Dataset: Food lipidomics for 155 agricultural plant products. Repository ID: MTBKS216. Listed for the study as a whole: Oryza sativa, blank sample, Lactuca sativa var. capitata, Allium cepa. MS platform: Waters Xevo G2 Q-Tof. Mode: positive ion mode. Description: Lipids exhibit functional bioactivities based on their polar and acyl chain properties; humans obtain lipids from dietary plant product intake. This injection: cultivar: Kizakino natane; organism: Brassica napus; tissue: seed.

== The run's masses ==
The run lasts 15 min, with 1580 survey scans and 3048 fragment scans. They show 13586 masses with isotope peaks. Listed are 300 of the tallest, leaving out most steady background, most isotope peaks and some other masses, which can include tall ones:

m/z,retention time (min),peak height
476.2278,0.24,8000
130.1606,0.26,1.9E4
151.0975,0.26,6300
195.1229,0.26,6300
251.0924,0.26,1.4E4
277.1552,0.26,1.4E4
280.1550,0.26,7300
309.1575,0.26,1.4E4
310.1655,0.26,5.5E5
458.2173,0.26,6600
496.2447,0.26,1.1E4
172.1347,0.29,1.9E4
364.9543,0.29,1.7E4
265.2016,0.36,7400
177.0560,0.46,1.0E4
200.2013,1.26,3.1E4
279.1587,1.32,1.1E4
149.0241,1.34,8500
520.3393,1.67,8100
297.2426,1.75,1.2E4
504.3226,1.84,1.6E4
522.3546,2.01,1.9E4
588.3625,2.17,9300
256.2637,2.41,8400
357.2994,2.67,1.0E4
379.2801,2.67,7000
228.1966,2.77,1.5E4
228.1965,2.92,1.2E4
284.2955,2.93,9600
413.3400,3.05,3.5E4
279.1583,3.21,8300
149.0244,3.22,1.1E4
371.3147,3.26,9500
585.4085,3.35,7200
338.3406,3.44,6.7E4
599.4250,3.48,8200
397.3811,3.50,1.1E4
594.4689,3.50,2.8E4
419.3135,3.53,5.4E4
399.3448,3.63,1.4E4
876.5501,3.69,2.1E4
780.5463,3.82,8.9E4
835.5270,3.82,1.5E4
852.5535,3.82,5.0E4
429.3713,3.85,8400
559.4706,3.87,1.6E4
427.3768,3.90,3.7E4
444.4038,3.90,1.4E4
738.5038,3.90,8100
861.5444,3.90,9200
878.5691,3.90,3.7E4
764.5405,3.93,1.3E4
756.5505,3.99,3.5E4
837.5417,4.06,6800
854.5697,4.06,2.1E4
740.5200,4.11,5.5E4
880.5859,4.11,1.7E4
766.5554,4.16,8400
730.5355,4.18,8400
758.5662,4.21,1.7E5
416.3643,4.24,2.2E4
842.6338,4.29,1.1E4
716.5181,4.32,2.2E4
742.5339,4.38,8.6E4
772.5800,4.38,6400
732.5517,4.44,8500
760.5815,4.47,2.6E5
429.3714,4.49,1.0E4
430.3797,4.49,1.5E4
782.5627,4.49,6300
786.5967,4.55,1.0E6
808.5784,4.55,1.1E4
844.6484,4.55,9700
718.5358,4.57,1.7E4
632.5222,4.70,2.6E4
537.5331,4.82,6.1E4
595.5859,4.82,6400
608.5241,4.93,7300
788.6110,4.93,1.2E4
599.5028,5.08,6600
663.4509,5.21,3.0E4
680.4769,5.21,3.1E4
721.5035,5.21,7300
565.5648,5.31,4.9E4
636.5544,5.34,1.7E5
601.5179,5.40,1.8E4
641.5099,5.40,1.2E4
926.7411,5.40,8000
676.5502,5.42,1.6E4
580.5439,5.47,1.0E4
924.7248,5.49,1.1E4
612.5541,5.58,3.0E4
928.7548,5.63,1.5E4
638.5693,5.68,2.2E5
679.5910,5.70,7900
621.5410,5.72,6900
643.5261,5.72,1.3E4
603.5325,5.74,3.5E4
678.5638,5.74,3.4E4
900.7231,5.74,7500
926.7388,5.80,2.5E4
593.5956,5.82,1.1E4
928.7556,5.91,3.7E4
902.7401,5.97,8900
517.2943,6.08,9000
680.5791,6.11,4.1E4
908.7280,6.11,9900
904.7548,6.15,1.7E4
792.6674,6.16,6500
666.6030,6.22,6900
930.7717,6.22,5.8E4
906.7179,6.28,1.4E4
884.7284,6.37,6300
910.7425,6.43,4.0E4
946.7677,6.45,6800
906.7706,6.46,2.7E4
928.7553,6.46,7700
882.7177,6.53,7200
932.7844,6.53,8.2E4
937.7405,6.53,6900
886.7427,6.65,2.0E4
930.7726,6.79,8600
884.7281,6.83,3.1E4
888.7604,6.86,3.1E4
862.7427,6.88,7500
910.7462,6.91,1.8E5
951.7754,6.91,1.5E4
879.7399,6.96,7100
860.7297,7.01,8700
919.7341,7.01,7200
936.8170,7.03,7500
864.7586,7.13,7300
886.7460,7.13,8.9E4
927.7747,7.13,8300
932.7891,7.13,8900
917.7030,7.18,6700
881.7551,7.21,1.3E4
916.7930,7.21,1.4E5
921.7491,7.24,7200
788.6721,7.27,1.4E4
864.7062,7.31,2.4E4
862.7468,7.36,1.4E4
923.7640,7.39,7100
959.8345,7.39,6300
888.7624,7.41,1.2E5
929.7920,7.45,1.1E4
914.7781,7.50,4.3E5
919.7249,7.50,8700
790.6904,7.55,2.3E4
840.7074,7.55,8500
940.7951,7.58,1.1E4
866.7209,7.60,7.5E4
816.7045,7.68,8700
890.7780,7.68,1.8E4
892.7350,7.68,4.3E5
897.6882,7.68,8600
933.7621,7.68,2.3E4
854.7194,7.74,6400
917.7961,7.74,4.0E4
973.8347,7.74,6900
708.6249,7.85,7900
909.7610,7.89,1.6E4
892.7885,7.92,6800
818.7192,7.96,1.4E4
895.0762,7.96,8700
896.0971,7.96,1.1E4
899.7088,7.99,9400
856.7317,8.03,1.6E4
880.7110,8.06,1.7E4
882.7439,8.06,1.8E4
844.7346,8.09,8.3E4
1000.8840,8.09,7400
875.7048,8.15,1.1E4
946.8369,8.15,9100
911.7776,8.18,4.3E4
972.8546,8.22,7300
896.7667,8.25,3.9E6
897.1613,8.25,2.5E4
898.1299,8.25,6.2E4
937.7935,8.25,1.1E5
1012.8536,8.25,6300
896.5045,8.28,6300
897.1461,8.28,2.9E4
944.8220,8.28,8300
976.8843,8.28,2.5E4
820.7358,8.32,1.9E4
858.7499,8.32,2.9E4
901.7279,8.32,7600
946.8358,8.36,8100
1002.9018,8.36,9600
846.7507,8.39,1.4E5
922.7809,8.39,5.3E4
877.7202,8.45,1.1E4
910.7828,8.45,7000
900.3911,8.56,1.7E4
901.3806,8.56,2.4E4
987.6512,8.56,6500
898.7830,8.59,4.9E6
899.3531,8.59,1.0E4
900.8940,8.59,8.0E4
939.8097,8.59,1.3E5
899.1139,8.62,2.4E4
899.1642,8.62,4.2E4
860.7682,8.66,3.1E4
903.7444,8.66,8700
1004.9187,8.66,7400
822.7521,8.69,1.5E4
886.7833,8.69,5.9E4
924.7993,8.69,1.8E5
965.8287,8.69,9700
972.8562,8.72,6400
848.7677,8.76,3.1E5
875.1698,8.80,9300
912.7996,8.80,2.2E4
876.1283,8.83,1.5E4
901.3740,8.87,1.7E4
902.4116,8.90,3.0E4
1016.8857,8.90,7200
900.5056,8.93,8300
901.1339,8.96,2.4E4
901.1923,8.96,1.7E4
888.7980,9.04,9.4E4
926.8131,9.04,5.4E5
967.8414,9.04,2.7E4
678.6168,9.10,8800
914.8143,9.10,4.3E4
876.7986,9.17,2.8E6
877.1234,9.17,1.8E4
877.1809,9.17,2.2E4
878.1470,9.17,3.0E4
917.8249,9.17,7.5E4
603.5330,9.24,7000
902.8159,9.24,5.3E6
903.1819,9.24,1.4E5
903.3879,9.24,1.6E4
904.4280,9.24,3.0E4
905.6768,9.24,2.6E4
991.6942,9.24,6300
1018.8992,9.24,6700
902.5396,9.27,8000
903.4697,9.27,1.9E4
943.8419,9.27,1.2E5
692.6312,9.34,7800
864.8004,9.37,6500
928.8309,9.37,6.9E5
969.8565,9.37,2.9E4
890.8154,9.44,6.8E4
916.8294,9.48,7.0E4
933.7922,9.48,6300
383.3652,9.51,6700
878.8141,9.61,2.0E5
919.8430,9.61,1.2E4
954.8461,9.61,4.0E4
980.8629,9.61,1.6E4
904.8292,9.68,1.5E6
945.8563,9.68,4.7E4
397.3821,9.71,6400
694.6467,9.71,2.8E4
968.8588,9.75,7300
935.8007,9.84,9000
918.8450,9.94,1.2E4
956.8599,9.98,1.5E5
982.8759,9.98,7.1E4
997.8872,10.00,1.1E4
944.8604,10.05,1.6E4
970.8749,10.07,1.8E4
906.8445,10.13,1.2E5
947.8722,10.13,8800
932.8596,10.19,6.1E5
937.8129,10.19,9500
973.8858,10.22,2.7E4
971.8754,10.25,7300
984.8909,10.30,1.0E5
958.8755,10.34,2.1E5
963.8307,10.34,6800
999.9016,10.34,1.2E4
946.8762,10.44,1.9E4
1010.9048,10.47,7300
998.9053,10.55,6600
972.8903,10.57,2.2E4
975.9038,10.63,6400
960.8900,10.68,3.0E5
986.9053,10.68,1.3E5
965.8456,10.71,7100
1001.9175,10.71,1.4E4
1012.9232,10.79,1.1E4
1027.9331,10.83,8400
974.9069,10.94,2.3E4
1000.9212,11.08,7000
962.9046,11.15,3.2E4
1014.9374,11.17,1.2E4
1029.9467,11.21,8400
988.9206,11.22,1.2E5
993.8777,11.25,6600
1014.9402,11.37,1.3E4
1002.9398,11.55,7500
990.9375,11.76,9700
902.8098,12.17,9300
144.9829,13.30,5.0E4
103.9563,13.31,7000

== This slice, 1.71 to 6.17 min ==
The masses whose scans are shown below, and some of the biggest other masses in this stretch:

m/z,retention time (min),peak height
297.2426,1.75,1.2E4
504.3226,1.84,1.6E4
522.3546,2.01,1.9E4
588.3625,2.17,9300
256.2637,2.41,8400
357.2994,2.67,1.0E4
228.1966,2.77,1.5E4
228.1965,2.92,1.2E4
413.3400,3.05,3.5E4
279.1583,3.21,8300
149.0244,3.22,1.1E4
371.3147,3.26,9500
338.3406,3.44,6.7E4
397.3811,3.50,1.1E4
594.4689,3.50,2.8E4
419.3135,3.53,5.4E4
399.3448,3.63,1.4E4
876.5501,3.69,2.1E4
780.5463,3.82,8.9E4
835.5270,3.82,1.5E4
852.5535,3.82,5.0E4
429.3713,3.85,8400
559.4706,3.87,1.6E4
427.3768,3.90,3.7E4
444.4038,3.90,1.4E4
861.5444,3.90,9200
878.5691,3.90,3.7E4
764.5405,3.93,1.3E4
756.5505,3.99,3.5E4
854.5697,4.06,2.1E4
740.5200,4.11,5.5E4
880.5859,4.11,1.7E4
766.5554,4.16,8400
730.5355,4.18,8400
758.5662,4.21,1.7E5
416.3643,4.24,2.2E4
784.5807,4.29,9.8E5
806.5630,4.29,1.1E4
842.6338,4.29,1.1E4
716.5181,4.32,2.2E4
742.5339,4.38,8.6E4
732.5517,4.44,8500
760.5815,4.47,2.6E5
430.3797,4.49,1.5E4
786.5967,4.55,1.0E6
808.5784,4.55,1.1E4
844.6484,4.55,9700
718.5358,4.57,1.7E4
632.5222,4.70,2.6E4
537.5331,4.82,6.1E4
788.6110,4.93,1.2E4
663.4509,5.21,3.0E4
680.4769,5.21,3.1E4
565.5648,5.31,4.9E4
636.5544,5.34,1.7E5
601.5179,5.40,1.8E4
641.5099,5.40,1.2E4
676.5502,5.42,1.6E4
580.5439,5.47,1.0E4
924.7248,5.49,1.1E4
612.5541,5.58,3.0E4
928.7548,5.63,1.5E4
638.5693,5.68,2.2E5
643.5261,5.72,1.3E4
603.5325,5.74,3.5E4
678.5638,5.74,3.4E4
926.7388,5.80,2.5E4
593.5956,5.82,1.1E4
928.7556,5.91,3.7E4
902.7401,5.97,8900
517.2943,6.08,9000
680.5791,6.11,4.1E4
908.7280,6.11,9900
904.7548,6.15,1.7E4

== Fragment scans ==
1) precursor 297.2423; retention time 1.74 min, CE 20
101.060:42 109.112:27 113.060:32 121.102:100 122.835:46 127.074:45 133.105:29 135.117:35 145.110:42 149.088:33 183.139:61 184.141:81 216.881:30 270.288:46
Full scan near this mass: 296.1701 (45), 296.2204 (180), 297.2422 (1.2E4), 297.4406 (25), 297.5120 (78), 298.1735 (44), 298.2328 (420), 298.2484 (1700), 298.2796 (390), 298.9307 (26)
Best ion formula, uncertain: C18H33O3+. Some main peaks are unassigned, so the spectrum may be mixed.

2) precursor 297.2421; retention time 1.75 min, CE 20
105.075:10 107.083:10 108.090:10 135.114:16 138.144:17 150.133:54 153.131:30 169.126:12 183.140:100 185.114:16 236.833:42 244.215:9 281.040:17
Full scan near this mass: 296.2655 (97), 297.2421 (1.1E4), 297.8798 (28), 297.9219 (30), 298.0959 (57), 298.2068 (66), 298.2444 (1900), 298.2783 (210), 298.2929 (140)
Best ion formula, uncertain: C18H33O3+. This scan alone may not settle the call. Some main peaks are unassigned, so the spectrum may be mixed.

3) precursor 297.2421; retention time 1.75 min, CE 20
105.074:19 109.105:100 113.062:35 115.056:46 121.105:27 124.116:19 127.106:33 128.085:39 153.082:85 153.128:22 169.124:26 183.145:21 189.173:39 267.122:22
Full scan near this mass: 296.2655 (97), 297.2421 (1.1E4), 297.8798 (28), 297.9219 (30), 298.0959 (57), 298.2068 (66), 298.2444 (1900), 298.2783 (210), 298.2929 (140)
Best ion formula, uncertain: C18H33O3+. This scan alone may not settle the call. Some main peaks are unassigned, so the spectrum may be mixed.

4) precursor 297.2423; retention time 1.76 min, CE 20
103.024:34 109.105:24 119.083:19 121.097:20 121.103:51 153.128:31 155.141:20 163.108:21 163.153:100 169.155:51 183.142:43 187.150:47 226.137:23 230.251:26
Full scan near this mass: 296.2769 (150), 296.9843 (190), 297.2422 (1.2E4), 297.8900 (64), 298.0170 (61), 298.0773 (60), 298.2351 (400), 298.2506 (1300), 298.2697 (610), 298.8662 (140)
Best ion formula, uncertain: C18H33O3+. This scan alone may not settle the call. Some main peaks are unassigned, so the spectrum may be mixed.

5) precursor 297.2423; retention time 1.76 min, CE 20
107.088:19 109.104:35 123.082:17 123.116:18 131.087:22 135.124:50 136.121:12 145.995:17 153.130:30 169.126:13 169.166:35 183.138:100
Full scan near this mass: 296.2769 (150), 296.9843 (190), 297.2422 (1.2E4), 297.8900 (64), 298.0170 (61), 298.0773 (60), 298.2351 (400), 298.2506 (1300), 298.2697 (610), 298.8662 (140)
Best ion formula, uncertain: C18H33O3+. Some main peaks are unassigned, so the spectrum may be mixed.

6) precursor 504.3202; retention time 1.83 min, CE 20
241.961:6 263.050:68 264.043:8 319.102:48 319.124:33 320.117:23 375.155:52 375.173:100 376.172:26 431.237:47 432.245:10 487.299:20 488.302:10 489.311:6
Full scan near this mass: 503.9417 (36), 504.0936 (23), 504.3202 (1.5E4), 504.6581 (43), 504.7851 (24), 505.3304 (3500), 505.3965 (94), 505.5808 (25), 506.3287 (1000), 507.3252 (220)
Best ion formula, uncertain: C29H47NO4P+. This scan alone may not settle the call.

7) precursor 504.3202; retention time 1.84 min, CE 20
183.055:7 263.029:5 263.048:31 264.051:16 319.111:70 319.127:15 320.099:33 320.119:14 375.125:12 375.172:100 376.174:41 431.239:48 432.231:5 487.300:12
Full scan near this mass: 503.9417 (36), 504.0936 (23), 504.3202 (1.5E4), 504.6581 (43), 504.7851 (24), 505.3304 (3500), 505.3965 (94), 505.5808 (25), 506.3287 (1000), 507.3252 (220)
Best ion formula, uncertain: C29H47NO4P+. This scan alone may not settle the call.

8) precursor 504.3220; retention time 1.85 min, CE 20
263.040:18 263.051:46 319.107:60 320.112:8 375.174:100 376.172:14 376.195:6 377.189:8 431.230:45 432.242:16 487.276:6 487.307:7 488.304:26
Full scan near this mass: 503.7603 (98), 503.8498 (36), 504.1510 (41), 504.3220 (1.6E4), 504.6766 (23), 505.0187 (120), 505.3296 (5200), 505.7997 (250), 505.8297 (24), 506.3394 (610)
Best ion formula, uncertain: C29H47NO4P+. This scan alone may not settle the call.

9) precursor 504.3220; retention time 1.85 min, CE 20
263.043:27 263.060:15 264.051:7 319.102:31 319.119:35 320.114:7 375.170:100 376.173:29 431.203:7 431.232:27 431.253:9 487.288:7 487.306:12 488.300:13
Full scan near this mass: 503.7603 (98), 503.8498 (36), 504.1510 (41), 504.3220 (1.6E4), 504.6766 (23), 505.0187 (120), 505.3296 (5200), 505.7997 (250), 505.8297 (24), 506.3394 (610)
Best ion formula, uncertain: C29H47NO4P+. This scan alone may not settle the call. Some main peaks are unassigned, so the spectrum may be mixed.

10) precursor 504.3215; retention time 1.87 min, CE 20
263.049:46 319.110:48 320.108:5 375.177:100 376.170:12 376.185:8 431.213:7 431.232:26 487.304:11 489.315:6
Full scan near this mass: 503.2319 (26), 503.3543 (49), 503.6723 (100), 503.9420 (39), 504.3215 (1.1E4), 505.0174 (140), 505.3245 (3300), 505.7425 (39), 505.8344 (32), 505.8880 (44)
Best ion formula, uncertain: C29H47NO4P+.

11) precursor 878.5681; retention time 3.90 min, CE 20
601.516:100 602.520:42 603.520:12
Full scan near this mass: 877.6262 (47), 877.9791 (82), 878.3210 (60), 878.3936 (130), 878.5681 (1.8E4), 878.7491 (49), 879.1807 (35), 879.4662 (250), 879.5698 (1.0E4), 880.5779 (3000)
[M+NH4]+ of PI 36:3, C45H81O13P (rule-based lipid annotation). Only the total of carbons and double bonds is known.
Peak formulas, by exact mass:
  601.516 C39H69O4+

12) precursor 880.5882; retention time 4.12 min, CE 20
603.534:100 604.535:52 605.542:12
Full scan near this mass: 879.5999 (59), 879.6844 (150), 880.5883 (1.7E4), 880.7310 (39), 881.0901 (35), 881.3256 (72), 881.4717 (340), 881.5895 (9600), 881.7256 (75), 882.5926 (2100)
Lipid: PI 36:2 (C45H83O13P, [M+NH4]+).
Peak formulas, by exact mass:
  603.534 C39H71O4+

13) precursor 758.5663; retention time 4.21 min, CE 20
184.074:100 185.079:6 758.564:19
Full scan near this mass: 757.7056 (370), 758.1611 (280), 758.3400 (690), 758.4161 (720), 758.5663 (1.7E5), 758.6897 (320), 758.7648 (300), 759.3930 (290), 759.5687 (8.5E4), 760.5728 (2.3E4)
Ion C42H81NO8P+, likely [M+H]+ of C42H80NO8P; structure open. Confidence 0.94. Class: Glycerophospholipids.
Peak formulas, by exact mass:
  758.564 C42H81NO8P+ precursor
  184.074 C5H15NO4P+

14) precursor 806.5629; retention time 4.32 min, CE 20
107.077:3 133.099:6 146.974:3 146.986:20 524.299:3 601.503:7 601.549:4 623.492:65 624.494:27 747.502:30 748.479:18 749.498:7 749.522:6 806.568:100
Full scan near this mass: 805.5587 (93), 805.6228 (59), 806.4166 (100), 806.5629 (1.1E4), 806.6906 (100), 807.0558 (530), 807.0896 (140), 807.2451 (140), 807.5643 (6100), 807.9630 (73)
Best ion formula, uncertain: C44H82NNaO8P+. Confidence 0.73. Class: Glycerophospholipids. This scan alone may not settle the call.
Peak formulas, by exact mass:
  806.568 C44H82NNaO8P+ precursor
  749.498 C40H73NNaO8P+•

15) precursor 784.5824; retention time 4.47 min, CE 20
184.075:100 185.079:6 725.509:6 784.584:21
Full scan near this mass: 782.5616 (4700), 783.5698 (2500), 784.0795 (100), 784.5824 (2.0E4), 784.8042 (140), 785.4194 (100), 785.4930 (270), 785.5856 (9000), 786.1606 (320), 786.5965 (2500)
[M+H]+ of PC 36:3, C44H82NO8P. Confidence 0.95.
Peak formulas, by exact mass:
  784.584 C44H83NO8P+ precursor
  725.509 C41H74O8P+ (loss of C3H9N)
  184.075 C12H10NO+

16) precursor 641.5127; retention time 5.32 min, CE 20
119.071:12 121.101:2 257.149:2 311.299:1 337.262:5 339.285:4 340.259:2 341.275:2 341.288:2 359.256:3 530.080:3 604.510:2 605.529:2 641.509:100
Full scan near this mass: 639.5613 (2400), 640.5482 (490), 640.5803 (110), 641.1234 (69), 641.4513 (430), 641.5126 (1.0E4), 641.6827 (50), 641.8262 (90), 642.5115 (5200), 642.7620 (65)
Best ion formula, uncertain: C39H70NaO5+.
Peak formulas, by exact mass:
  641.509 C39H70NaO5+ precursor
  359.256 C21H36NaO3+
  339.285 C19H40NaO3+
  121.101 C9H13+
  119.071 C5H11O3+

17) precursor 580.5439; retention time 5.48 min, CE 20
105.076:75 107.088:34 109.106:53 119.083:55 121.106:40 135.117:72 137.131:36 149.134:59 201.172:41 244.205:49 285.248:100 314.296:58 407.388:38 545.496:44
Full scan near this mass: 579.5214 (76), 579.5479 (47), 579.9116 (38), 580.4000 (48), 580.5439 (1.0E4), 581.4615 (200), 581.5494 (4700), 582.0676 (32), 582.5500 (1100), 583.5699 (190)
Low-mass fragments fit 135.117 C10H15+.

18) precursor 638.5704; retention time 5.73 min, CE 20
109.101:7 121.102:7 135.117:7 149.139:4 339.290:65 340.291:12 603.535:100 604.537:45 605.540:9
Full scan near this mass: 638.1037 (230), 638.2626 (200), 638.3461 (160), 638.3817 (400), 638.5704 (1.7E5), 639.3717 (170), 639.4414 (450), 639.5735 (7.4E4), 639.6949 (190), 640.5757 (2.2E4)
Lipid: DG 18:1_18:1 (C39H72O5, [M+NH4]+).
Peak formulas, by exact mass:
  603.535 C39H71O4+ (loss of H2O + NH3)
  339.290 C21H39O3+
  135.117 C10H15+
  121.102 C9H13+
  109.101 C8H13+

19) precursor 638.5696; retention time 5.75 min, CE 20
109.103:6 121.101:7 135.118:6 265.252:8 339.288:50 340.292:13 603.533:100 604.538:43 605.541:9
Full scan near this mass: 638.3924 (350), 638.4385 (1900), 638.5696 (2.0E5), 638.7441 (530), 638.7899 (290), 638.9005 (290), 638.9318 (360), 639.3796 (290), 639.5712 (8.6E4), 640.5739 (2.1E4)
diacylglycerol; DG 18:1_18:1; C39H72O5; [M+NH4]+. Chain lengths come from the fragments; sn-positions and double-bond positions are open.
Peak formulas, by exact mass:
  603.533 C39H71O4+ (loss of H2O + NH3)
  339.288 C21H39O3+
  265.252 C18H33O+
  135.118 C10H15+
  121.101 C9H13+

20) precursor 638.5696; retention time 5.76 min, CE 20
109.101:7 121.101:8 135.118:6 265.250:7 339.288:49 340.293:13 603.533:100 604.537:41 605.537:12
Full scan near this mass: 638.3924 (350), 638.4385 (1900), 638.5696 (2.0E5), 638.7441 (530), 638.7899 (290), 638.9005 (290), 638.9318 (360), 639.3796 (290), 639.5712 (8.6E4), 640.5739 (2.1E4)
DG 18:1_18:1, C39H72O5, [M+NH4]+; diacylglycerol by its class-specific fragments.
Peak formulas, by exact mass:
  605.537 C38H71NO4+•
  603.533 C39H71O4+ (loss of H2O + NH3)
  339.288 C21H39O3+
  135.118 C10H15+
  121.101 C9H13+
  109.101 C8H13+

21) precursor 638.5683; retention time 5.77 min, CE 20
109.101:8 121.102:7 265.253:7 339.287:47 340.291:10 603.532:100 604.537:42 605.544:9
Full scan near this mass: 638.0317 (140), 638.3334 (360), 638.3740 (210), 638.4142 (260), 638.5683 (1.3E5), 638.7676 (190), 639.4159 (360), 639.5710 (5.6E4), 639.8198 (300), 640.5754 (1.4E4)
The fragments point to diacylglycerol: DG 18:1_18:1, C39H72O5, [M+NH4]+.
Peak formulas, by exact mass:
  603.532 C39H71O4+ (loss of H2O + NH3)
  265.253 C18H33O+
  121.102 C9H13+
  109.101 C8H13+

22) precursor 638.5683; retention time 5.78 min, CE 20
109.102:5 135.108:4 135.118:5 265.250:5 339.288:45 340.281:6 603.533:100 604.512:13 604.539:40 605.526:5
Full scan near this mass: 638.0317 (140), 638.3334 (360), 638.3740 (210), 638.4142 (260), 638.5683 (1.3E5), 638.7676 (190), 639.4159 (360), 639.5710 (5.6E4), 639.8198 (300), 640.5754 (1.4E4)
Lipid: DG 18:1_18:1 (C39H72O5, [M+NH4]+).
Peak formulas, by exact mass:
  603.533 C39H71O4+ (loss of H2O + NH3)
  339.288 C21H39O3+
  135.118 C10H15+
  109.102 C8H13+

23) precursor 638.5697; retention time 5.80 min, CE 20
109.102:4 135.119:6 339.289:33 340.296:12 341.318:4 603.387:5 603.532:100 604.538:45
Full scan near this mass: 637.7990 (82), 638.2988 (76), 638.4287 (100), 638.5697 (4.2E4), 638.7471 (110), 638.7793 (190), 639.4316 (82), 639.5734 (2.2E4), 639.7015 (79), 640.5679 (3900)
DG 18:1_18:1, C39H72O5, [M+NH4]+; diacylglycerol by its class-specific fragments.
Peak formulas, by exact mass:
  603.532 C39H71O4+ (loss of H2O + NH3)
  339.289 C21H39O3+

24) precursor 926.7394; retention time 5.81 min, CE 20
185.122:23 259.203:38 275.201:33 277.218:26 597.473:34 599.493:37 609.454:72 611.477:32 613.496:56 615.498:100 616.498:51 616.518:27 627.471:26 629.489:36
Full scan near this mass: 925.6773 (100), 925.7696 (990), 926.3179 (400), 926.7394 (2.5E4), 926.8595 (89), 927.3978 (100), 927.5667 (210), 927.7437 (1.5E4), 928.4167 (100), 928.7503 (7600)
The ion is C57H100NO8+. Confidence 0.97. Class: Glycerolipids. This scan alone may not settle the call.
Peak formulas, by exact mass:
  627.471 C35H65NO8+•
  616.518 C35H70NO7+
  615.498 C39H67O5+
  611.477 C35H65NO7+•
  609.454 C39H61O5+
  599.493 C38H65NO4+•
  597.473 C35H65O7+
  277.218 C18H29O2+
  275.201 C18H27O2+

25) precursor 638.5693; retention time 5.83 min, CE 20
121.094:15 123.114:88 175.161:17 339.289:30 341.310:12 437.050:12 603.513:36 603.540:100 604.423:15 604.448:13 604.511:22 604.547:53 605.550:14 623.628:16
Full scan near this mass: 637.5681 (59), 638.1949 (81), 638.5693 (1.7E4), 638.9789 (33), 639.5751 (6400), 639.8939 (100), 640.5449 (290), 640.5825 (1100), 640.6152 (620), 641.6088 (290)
DG 18:1_18:1, C39H72O5, [M+NH4]+; diacylglycerol by its class-specific fragments.
Peak formulas, by exact mass:
  339.289 C21H39O3+

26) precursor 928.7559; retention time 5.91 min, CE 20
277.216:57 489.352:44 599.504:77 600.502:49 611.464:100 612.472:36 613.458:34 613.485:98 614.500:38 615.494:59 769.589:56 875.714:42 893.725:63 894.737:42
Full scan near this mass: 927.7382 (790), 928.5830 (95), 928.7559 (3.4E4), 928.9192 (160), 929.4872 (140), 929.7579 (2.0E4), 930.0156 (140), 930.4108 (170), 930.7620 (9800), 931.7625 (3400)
The ion is C57H102NO8+. Confidence 0.94. Class: Glycerolipids.
Peak formulas, by exact mass:
  893.725 C57H97O7+ (loss of H2O + NH3)
  875.714 C57H95O6+ (loss of 2 H2O + NH3)
  769.589 C47H79NO7+•
  614.500 C35H68NO7+
  613.485 C39H65O5+
  613.458 C34H63NO8+•
  612.472 C39H64O5+•
  611.464 C39H63O5+
  600.502 C38H66NO4+
  599.504 C39H67O4+
  489.352 C37H45+
  277.216 C18H29O2+

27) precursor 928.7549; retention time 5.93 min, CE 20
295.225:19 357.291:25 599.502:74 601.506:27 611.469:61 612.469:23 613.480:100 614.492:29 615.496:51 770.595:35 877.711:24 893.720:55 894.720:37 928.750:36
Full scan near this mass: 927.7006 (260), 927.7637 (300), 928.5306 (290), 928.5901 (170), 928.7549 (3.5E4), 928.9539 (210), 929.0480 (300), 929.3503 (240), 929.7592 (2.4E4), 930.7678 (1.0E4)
The ion is C57H102NO8+. Confidence 0.97.
Peak formulas, by exact mass:
  928.750 C57H102NO8+ precursor
  894.720 C56H96NO7+
  893.720 C57H97O7+ (loss of H2O + NH3)
  877.711 C56H95NO6+•
  770.595 C47H80NO7+
  615.496 C39H67O5+
  614.492 C39H66O5+•
  613.480 C39H65O5+
  611.469 C39H63O5+
  601.506 C35H69O7+
  599.502 C39H67O4+

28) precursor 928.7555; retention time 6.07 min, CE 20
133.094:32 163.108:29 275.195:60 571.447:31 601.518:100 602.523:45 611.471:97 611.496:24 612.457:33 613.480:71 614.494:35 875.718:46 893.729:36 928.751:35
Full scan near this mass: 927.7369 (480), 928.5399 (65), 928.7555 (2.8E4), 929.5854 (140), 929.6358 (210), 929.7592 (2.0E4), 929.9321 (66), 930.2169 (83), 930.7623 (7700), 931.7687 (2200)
The ion is C57H102NO8+. This scan alone may not settle the call.

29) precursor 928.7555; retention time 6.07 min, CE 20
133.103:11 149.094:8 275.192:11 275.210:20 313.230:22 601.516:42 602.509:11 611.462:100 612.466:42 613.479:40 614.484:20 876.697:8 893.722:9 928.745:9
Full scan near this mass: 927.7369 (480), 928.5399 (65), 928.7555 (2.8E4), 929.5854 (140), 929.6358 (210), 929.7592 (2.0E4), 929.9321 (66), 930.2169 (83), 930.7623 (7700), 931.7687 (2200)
The ion is C57H102NO8+. This scan alone may not settle the call.

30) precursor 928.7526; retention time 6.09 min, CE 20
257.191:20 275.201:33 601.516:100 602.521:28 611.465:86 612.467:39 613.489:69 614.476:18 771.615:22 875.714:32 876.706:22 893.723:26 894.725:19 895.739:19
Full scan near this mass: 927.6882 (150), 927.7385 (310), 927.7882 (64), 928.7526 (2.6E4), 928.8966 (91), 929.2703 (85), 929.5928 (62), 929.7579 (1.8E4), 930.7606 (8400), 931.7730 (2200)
The ion is C57H102NO8+. Confidence 0.98. Class: Glycerolipids.
Peak formulas, by exact mass:
  893.723 C57H97O7+ (loss of H2O + NH3)
  876.706 C56H94NO6+
  875.714 C57H95O6+ (loss of 2 H2O + NH3)
  771.615 C48H83O7+
  614.476 C38H64NO5+
  611.465 C39H63O5+
  601.516 C39H69O4+
  275.201 C18H27O2+
  257.191 C18H25O+

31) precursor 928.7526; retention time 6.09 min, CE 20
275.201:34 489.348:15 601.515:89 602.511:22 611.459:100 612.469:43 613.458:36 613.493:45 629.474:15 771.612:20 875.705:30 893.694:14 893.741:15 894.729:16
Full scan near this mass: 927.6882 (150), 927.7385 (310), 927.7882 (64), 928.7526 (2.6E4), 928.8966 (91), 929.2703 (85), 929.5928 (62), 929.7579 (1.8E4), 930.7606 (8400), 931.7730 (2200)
The ion is C57H102NO8+. This scan alone may not settle the call.

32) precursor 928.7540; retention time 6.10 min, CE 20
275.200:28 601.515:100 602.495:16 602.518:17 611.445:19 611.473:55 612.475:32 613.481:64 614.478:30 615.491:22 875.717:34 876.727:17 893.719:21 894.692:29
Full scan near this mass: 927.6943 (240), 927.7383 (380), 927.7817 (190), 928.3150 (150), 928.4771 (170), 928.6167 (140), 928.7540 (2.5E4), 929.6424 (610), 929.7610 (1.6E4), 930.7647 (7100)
The ion is C57H102NO8+. Confidence 0.95. Class: Glycerolipids. This scan alone may not settle the call.
Peak formulas, by exact mass:
  893.719 C57H97O7+ (loss of H2O + NH3)
  876.727 C53H98NO8+ (loss of C4H4)
  875.717 C57H95O6+ (loss of 2 H2O + NH3)
  614.478 C38H64NO5+
  613.481 C39H65O5+
  612.475 C39H64O5+•
  611.473 C35H65NO7+•
  601.515 C39H69O4+
  275.200 C18H27O2+

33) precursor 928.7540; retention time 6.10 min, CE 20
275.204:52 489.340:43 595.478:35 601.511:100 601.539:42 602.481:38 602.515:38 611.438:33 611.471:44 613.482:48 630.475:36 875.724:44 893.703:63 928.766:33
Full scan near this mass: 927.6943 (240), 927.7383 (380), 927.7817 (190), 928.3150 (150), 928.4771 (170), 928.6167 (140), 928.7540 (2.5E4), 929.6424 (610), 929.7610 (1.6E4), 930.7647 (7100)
The ion is C57H102NO8+. Confidence 0.95. Class: Glycerolipids. This scan alone may not settle the call.
Peak formulas, by exact mass:
  928.766 C57H102NO8+ precursor
  875.724 C53H97NO8+•
  630.475 C38H64NO6+
  613.482 C39H65O5+
  611.438 C34H61NO8+•
  602.481 C37H64NO5+
  601.539 C36H73O6+
  595.478 C35H65NO6+•
  489.340 C26H49O8+

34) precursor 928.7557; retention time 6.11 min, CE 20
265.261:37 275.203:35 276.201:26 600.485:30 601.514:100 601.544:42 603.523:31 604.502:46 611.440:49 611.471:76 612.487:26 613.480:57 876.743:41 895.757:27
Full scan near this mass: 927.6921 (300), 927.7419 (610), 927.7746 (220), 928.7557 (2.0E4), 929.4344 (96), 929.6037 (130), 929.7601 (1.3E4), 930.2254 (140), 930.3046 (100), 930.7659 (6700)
The ion is C57H102NO8+. This scan alone may not settle the call.

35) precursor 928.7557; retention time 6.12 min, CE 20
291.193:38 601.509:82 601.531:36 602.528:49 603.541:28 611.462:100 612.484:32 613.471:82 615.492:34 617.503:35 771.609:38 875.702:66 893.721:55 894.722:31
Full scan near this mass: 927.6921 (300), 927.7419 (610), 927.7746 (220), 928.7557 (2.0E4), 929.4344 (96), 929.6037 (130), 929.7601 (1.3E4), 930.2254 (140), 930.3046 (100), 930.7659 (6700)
The ion is C57H102NO8+. Confidence 0.95. Class: Glycerolipids. This scan alone may not settle the call.
Peak formulas, by exact mass:
  894.722 C56H96NO7+
  893.721 C57H97O7+ (loss of H2O + NH3)
  771.609 C48H83O7+
  617.503 C38H67NO5+•
  613.471 C38H63NO5+•
  612.484 C35H66NO7+
  602.528 C39H70O4+•
  601.509 C38H67NO4+•

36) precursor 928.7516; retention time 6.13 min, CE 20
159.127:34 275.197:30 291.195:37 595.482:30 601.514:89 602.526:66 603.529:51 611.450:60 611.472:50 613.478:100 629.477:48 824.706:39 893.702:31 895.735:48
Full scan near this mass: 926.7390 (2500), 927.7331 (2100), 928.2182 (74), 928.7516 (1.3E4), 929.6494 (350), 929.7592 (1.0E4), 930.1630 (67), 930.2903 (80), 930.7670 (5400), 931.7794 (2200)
The ion is C57H102NO8+. This scan alone may not settle the call.

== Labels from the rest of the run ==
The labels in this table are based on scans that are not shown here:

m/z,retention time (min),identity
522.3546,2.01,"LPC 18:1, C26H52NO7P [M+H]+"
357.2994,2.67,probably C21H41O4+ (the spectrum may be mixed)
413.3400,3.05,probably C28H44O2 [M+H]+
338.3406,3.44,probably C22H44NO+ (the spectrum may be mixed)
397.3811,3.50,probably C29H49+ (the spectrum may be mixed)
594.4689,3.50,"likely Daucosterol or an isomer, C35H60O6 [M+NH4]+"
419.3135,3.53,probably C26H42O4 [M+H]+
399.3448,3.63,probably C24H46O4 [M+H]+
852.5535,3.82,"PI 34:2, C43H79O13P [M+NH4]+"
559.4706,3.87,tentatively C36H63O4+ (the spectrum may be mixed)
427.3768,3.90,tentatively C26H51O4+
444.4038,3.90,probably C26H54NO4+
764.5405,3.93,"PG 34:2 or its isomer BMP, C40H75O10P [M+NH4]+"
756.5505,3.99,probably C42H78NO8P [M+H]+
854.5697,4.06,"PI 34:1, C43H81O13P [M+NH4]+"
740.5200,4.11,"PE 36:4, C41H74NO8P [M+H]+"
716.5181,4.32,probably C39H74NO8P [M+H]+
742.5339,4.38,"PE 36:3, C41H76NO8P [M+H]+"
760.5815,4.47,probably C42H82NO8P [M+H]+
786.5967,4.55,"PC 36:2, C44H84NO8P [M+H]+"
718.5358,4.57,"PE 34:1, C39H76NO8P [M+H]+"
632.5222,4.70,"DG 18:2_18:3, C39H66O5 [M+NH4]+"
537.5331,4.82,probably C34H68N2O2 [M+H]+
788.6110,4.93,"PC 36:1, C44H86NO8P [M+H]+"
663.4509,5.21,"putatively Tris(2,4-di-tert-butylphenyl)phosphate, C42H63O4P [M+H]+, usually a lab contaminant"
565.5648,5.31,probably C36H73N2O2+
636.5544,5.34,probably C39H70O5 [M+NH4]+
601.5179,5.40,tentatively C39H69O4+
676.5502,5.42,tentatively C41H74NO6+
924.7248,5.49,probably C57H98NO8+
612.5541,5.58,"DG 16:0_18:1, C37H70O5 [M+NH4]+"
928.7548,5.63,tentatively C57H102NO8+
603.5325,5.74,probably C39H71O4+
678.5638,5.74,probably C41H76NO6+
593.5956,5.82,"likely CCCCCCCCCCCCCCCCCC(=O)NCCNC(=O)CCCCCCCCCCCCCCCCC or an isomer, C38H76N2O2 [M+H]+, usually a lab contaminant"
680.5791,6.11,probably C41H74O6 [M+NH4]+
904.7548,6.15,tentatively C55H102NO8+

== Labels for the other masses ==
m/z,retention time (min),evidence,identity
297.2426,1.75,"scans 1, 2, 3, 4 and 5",tentatively C18H33O3+ (the spectrum may be mixed)
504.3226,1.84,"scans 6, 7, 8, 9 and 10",tentatively C29H47NO4P+
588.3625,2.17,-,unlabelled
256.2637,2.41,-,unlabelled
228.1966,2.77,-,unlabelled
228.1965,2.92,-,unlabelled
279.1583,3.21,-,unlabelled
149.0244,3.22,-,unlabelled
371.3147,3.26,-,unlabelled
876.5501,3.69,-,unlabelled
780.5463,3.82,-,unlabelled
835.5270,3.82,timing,probably [M+H]+ of the molecule that gives 852.5535 (PI 34:2)
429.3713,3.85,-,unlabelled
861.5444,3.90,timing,probably [M+H]+ of the molecule that gives 878.5691 (PI 36:3)
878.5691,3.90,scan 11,"PI 36:3, C45H81O13P [M+NH4]+"
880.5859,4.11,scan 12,"PI 36:2, C45H83O13P [M+NH4]+"
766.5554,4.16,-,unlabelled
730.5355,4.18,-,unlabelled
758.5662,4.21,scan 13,probably C42H80NO8P [M+H]+
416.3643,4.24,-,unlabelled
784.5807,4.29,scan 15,"PC 36:3, C44H82NO8P [M+H]+"
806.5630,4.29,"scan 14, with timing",probably [M+Na]+ of the molecule that gives 784.5807 (PC 36:3)
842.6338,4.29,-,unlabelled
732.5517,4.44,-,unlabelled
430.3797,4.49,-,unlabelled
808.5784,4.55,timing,probably [M+Na]+ of the molecule that gives 786.5967 (PC 36:2)
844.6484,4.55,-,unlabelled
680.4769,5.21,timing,"probably [M+NH4]+ of the molecule that gives 663.4509 (putatively Tris(2,4-di-tert-butylphenyl)phosphate), usually a lab contaminant"
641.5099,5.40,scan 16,tentatively C39H70NaO5+
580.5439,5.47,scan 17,unlabelled
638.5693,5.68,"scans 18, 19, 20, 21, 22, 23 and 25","DG 18:1_18:1, C39H72O5 [M+NH4]+"
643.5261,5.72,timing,probably [M+Na]+ of the molecule that gives 638.5693 (DG 18:1_18:1)
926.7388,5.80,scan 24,probably C57H100NO8+
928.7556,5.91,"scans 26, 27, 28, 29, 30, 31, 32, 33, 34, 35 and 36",C57H102NO8+
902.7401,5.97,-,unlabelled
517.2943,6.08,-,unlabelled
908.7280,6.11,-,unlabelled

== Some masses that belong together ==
- At 3.82 min, 2 masses probably come from one molecule, PI 34:2 (C43H79O13P): 852.5535 [M+NH4]+ and 835.5270 [M+H]+.
- At 3.90 min, 2 masses probably come from one molecule, PI 36:3 (C45H81O13P): 878.5691 [M+NH4]+ and 861.5444 [M+H]+.
- At 4.29 min, 2 masses probably come from one molecule, PC 36:3 (C44H82NO8P): 784.5807 [M+H]+ and 806.5630 [M+Na]+.
- At 4.55 min, 2 masses probably come from one molecule, PC 36:2 (C44H84NO8P): 786.5967 [M+H]+ and 808.5784 [M+Na]+.
- At 5.21 min, 2 masses probably come from one molecule, putatively Tris(2,4-di-tert-butylphenyl)phosphate (C42H63O4P), usually a lab contaminant: 663.4509 [M+H]+ and 680.4769 [M+NH4]+.
- At 5.68 min, 2 masses probably come from one molecule, DG 18:1_18:1 (C39H72O5): 638.5693 [M+NH4]+ and 643.5261 [M+Na]+.